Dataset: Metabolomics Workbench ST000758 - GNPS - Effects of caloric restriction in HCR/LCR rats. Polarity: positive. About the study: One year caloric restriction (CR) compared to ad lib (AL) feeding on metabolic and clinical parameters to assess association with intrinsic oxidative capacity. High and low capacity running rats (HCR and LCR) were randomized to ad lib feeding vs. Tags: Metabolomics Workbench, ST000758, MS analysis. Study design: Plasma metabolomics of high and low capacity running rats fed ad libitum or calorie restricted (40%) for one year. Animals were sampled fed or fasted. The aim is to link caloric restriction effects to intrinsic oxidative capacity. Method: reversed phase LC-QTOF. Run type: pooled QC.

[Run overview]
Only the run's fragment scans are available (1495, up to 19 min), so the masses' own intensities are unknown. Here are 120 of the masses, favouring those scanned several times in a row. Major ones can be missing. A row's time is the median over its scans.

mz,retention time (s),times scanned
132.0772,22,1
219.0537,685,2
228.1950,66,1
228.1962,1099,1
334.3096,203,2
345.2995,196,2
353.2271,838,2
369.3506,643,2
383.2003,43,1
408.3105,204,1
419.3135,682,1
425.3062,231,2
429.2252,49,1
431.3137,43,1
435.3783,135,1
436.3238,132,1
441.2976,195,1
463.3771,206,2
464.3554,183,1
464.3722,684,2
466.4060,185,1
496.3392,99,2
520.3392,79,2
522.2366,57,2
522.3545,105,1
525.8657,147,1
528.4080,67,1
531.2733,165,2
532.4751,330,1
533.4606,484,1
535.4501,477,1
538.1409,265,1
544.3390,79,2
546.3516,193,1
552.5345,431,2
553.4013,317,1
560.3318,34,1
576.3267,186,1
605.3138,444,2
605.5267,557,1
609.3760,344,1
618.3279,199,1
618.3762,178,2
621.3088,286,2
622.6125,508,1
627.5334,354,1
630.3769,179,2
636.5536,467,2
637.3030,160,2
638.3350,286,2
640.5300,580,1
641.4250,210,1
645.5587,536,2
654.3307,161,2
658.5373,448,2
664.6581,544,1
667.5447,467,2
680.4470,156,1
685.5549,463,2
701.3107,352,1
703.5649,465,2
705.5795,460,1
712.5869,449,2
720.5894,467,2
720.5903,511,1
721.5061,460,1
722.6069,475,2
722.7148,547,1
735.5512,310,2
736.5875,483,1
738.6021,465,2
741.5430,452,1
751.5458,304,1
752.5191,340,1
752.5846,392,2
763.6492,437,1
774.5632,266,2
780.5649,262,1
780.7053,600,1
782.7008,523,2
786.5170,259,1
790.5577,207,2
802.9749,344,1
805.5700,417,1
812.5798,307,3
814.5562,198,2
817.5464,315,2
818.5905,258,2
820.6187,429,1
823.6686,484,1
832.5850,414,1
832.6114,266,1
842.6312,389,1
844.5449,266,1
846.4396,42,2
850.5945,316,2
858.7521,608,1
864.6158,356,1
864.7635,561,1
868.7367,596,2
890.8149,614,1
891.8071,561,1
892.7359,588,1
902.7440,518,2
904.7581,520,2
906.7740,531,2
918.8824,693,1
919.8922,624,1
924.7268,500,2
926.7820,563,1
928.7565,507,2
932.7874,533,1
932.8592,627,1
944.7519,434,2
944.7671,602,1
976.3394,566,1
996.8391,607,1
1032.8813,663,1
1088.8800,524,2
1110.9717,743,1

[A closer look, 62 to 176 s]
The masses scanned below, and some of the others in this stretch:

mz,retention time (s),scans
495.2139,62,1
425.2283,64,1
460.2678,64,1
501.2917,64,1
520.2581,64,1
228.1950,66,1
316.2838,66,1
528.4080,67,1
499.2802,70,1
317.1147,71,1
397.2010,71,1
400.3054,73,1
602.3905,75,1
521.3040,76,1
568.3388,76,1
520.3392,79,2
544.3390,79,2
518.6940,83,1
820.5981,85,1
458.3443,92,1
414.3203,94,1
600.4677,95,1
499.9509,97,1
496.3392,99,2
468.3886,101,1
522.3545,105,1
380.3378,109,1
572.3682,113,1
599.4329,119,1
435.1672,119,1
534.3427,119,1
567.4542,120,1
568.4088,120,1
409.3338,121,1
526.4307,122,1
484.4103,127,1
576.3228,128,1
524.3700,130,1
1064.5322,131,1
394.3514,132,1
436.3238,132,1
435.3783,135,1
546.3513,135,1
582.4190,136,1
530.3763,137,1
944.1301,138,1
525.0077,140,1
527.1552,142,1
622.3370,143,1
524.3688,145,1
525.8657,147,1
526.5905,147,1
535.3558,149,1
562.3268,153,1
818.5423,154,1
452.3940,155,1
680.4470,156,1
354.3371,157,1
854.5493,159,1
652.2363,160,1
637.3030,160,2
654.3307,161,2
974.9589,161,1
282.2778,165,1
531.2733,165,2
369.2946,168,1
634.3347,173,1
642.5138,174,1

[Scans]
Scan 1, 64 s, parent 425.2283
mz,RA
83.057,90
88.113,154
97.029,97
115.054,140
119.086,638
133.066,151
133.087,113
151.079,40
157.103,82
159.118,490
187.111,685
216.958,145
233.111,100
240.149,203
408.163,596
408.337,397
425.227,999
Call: Small ions: 119.086 C9H11+, 115.054 C9H7+, 97.029 C5H5O2+, 88.113 C5H14N+. No formula scored well. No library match.

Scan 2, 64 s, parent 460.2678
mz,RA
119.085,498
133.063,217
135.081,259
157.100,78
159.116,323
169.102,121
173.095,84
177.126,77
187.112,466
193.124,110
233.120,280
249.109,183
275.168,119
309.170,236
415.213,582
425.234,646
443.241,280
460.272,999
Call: Composition C26H38NO6+; not identified further. Estimated probability 0.92.
Peaks: m/z 119.085 C9H11+ | m/z 135.081 C9H11O+ | m/z 169.102 C13H13+ | m/z 187.112 C13H15O+ | m/z 233.120 C17H15N+• | m/z 309.170 C17H25O5+ | m/z 415.213 C24H31O6+ loss of C2H7N | m/z 425.234 C26H33O5+ loss of H2O + NH3 | m/z 443.241 C26H35O6+ loss of NH3 | m/z 460.272 C26H38NO6+ precursor

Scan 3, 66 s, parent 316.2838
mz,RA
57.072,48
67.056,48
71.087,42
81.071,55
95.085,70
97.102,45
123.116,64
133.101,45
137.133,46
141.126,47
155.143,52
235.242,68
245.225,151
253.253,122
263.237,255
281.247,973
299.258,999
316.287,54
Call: Level 3: related to the [M+NH4]+ ion of Nephromopsic acid, CCCCCCCCCCCCCC1OC(=O)C(C)C1C(=O)O, with -CO (-27.9949 Da). Formula C18H34O3, [M+NH4]+. The link is tentative.
Peaks: m/z 81.071 C6H9+ | m/z 95.085 C7H11+ | m/z 97.102 C7H13+ | m/z 123.116 C9H15+ | m/z 133.101 C10H13+ | m/z 137.133 C10H17+ | m/z 235.242 C17H31+ | m/z 253.253 C17H33O+ loss of CH5NO2 | m/z 263.237 C18H31O+ loss of 2 H2O + NH3 | m/z 281.247 C18H33O2+ loss of H2O + NH3 | m/z 299.258 C18H35O3+ loss of NH3 | m/z 316.287 C18H38NO3+ precursor

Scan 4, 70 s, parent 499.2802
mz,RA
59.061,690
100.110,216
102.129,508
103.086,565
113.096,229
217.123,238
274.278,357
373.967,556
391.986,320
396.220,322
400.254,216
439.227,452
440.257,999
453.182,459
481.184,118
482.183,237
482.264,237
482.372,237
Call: Small ions: 102.129 C6H16N+, 59.061 C2H7N2+. No formula scored well. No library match.

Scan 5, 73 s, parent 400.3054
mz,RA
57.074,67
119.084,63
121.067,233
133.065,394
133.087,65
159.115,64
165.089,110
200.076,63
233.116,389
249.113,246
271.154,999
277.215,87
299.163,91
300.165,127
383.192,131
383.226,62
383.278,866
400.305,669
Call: Tentatively Triton X-45(n=4), CC(C)(C)CC(C)(C)c1ccc(OCCOCCOCCOCCO)cc1 (C22H38O5, [M+NH4]+). Estimated probability 0.55. Likely class: Benzene and substituted derivatives.
Possible structures for C22H38O5 [M+NH4]+ (probability): Triton X-45(n=4), CC(C)(C)CC(C)(C)c1ccc(OCCOCCOCCOCCO)cc1 (0.55) | CCCCCC(C)(C)c1ccc(OCCOCCOCCOCCO)cc1 (0.03) | none of these (0.42)
Peaks: m/z 133.065 C9H9O+ | m/z 271.154 C14H23O5+ | m/z 383.278 C22H39O5+ loss of NH3 | m/z 400.305 C22H42NO5+ precursor

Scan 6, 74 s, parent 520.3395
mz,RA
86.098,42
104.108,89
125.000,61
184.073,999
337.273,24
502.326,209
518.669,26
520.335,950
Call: Level 3: LPC 18:2 | C26H50NO7P | [M+H]+. Double-bond position and branching are not determined.
Peaks: m/z 104.108 C5H14NO+ | m/z 125.000 C2H6O4P+ | m/z 184.073 C5H15NO4P+ | m/z 520.335 C26H51NO7P+ precursor

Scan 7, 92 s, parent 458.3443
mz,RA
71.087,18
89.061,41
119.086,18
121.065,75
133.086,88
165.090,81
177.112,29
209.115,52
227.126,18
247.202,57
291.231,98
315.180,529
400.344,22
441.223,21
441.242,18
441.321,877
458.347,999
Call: Likely formula C25H44O6 ([M+NH4]+, ion C25H48NO6+). Estimated probability 0.99. Likely class: Benzene and substituted derivatives.
Possible structures for C25H44O6 [M+NH4]+ (probability): CCCCCCC(C)(C)c1ccc(OCCOCCOCCOCCOCCO)cc1 (0.50) | CCCCCCCCCc1ccc(OCCOCCOCCOCCOCCO)cc1 (0.06) | CCC(C)CCC(CC)c1ccc(OCCOCCOCCOCCOCCO)cc1 (0.04) | CCCCCC(C)(CC)c1ccc(OCCOCCOCCOCCOCCO)cc1 (0.04) | none of these (0.36)
Peaks: m/z 121.065 C8H9O+ | m/z 165.090 C10H13O2+ | m/z 315.180 C16H27O6+ | m/z 441.321 C25H45O6+ loss of NH3 | m/z 458.347 C25H48NO6+ precursor

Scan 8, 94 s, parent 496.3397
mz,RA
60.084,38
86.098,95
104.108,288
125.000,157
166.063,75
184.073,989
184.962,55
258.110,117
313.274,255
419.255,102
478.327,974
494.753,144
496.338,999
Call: lysophosphatidylcholine; LPC 16:0; C24H50NO7P; [M+H]+.
Peaks: m/z 104.108 C5H14NO+ | m/z 125.000 C2H6O4P+ | m/z 166.063 C5H13NO3P+ | m/z 184.073 C5H15NO4P+ | m/z 258.110 C8H21NO6P+ | m/z 313.274 C19H37O3+ | m/z 419.255 C21H40O6P+ | m/z 478.327 C24H49NO6P+ loss of H2O | m/z 496.338 C24H51NO7P+ precursor

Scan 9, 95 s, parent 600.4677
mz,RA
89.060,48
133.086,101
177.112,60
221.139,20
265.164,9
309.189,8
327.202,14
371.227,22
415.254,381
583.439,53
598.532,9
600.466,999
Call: [M+NH4]+ of C30H62O10; probably Polidocanol, CCCCCCCCCCCCOCCOCCOCCOCCOCCOCCOCCOCCOCCO or a near isomer. Estimated probability 0.85. Likely class: Organooxygen compounds.
Peaks: m/z 89.060 C4H9O2+ | m/z 133.086 C6H13O3+ | m/z 177.112 C8H17O4+ | m/z 221.139 C10H21O5+ | m/z 371.227 C16H35O9+ | m/z 415.254 C18H39O10+ | m/z 583.439 C30H63O10+ loss of NH3 | m/z 600.466 C30H66NO10+ precursor

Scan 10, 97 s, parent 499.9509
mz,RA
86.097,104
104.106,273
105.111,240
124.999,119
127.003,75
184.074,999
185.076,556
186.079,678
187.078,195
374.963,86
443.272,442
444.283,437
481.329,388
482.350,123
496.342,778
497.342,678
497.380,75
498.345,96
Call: Small ions: 127.003 C5H3O4+, 86.097 C5H12N+. No formula scored well. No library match.

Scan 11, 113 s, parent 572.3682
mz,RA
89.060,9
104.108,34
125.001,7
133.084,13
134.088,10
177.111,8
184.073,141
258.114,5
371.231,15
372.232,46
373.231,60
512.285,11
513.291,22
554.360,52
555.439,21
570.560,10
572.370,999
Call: Level 3: LPC 22:4 | C30H54NO7P | [M+H]+.
Peaks: m/z 104.108 C5H14NO+ | m/z 184.073 C5H15NO4P+ | m/z 372.232 C19H35NO4P+ | m/z 554.360 C30H53NO6P+ loss of H2O | m/z 572.370 C30H55NO7P+ precursor

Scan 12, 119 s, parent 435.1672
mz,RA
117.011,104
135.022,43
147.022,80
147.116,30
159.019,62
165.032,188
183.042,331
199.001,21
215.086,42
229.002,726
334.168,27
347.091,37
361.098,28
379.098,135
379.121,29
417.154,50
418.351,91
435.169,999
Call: Likely formula C19H32O7P2 ([M+H]+, ion C19H33O7P2+). Estimated probability 0.91. Likely class: Benzene and substituted derivatives.
Possible structures for C19H32O7P2 [M+H]+ (probability): CC(C)(C)c1ccc(OP2OCC(CO)(COP(O)O)CO2)c(C(C)(C)C)c1 (in silico) (0.20) | none of these (0.80)
Peaks: m/z 165.032 C5H10O4P+ | m/z 215.086 C17H11+ | m/z 229.002 C5H11O6P2+ | m/z 435.169 C19H33O7P2+ precursor

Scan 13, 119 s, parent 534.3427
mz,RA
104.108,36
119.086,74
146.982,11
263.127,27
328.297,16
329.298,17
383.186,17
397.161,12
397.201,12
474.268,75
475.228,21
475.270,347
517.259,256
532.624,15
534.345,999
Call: Mass differences fit C3H9N to 475.270. Small ions: 119.086 C9H11+, 104.108 C5H14NO+. No formula scored well. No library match.

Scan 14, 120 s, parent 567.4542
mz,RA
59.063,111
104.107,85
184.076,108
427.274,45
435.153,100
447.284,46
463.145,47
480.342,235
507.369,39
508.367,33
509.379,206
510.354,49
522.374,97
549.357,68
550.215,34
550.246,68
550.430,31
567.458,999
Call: Mass differences fit NH3 to 550.430. Small ions: 104.107 C5H14NO+. Possible markers: 104.107 (choline). No formula scored well. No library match.

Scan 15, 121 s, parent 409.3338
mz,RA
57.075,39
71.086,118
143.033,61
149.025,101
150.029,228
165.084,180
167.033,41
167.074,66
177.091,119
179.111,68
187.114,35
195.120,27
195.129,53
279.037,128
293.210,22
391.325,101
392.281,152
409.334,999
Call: Mass differences fit H2O to 391.325. Small ions: 71.086 C5H11+. No formula scored well. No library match.

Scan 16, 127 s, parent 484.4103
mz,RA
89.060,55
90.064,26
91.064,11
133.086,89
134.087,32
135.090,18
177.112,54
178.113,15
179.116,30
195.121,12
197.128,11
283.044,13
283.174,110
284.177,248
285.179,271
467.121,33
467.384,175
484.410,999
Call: Ion formula probably C25H56NO7+. What was isolated is the M+2 isotope of that ion.

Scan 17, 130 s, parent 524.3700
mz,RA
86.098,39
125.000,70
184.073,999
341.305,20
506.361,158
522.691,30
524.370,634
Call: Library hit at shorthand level: LPC 18:0 | C26H54NO7P | [M+H]+. (lysophosphatidylcholine).
Peaks: m/z 184.073 C5H15NO4P+ | m/z 506.361 C26H53NO6P+ loss of H2O | m/z 524.370 C26H55NO7P+ precursor

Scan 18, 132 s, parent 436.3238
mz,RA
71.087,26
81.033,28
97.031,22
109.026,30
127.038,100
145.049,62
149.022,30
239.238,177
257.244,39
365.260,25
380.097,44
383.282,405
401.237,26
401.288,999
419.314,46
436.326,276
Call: Likely formula C22H42O7 ([M+NH4]+, ion C22H46NO7+). Estimated probability 0.97.
Possible structures for C22H42O7 [M+NH4]+ (probability): CCCCCCCCCCCCCCCC(=O)OCC1OC(O)C(O)C(O)C1O (0.14) | none of these (0.86)
Peaks: m/z 127.038 C6H7O3+ | m/z 145.049 C6H9O4+ | m/z 239.238 C16H31O+ | m/z 383.282 C22H39O5+ loss of 2 H2O + NH3 | m/z 401.288 C22H41O6+ loss of H2O + NH3 | m/z 436.326 C22H46NO7+ precursor

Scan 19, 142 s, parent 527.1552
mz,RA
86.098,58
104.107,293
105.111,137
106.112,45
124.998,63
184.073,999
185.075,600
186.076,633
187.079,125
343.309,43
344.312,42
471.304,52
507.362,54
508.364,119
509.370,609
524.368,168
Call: Small ions: 104.107 C5H14NO+, 86.098 C5H12N+. Possible markers: 104.107 (choline). No formula scored well. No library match.

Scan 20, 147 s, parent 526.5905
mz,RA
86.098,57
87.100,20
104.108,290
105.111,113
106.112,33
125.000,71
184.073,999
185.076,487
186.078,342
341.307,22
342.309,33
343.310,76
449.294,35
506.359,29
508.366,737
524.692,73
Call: Small ions: 104.108 C5H14NO+, 86.098 C5H12N+. Possible markers: 104.108 (choline). No formula scored well. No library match.

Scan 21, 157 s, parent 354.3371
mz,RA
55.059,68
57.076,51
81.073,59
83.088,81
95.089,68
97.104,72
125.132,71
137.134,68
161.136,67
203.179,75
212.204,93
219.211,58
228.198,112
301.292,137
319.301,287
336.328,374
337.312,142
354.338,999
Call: Composition C22H44NO2+; not identified further. This scan alone may not settle the call.

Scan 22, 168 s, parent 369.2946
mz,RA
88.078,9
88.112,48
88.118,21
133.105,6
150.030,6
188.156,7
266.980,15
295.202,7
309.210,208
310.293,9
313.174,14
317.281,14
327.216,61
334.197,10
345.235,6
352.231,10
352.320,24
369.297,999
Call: Ion formula probably C20H42NaO4+. This ion alone may not settle the call.

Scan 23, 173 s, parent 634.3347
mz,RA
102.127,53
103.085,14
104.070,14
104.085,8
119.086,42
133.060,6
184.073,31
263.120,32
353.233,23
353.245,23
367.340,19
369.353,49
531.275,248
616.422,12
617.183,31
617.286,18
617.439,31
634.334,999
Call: Small ions: 119.086 C9H11+, 104.070 C4H10NO2+. No formula scored well. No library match.

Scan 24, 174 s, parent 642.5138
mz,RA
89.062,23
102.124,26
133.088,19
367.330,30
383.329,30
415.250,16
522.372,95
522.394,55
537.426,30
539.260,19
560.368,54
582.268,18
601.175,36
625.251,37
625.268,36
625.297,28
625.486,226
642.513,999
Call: Ion formula probably C33H72NO10+. The call may need more than this one scan.

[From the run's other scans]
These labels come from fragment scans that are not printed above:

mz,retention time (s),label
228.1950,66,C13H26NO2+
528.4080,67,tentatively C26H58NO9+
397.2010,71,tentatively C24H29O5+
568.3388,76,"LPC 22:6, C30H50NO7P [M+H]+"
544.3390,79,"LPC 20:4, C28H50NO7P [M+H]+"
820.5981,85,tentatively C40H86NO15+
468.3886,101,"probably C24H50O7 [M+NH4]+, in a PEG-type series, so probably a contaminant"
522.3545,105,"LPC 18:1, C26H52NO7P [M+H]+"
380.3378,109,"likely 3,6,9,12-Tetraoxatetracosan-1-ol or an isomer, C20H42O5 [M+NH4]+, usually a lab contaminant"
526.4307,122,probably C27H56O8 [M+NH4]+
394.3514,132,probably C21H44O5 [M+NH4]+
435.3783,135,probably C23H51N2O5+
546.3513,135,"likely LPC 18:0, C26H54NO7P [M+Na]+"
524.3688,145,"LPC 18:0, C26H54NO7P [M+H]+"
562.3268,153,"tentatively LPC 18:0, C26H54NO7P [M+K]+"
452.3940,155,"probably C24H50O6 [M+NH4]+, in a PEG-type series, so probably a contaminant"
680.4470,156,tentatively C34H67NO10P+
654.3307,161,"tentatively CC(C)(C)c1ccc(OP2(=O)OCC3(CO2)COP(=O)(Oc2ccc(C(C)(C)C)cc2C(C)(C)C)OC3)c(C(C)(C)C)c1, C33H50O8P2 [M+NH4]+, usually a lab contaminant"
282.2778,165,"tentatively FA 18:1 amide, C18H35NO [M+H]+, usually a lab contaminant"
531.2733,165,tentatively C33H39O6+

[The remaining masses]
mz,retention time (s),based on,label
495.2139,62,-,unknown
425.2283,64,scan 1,unknown
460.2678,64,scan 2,C26H38NO6+
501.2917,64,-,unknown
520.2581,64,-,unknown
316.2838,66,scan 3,probably C18H34O3 [M+NH4]+
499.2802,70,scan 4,unknown
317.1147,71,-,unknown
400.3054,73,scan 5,"tentatively Triton X-45(n=4), C22H38O5 [M+NH4]+, usually a lab contaminant"
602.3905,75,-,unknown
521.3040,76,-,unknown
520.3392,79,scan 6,"LPC 18:2, C26H50NO7P [M+H]+"
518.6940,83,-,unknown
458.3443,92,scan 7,probably C25H44O6 [M+NH4]+
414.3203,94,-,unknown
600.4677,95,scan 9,"likely Polidocanol or an isomer, C30H62O10 [M+NH4]+, usually a lab contaminant"
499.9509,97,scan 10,unknown
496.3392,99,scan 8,"LPC 16:0, C24H50NO7P [M+H]+"
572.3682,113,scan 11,"LPC 22:4, C30H54NO7P [M+H]+"
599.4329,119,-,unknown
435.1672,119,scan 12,probably C19H32O7P2 [M+H]+
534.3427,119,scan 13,unknown
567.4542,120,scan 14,unknown
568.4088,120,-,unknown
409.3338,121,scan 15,unknown
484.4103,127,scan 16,perhaps an isotope peak of C25H56NO7+
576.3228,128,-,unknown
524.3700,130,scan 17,"putatively LPC 18:0, C26H54NO7P [M+H]+"
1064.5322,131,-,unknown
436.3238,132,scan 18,probably C22H42O7 [M+NH4]+
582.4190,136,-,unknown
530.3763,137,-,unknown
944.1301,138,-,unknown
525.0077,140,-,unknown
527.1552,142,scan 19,unknown
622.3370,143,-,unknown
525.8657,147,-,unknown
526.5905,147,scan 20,unknown
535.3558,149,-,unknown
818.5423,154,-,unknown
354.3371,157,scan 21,probably C22H44NO2+
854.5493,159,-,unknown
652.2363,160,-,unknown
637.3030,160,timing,"probably [M+H]+ of the molecule that gives 654.3307 (C33H50O8P2), usually a lab contaminant"
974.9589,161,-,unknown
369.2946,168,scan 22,tentatively C20H42NaO4+
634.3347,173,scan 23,unknown
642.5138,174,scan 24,tentatively C33H72NO10+

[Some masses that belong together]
- At 161 s, 2 masses probably come from one molecule, tentatively CC(C)(C)c1ccc(OP2(=O)OCC3(CO2)COP(=O)(Oc2ccc(C(C)(C)C)cc2C(C)(C)C)OC3)c(C(C)(C)C)c1 (C33H50O8P2), usually a lab contaminant: 654.3307 [M+NH4]+ and 637.3030 [M+H]+.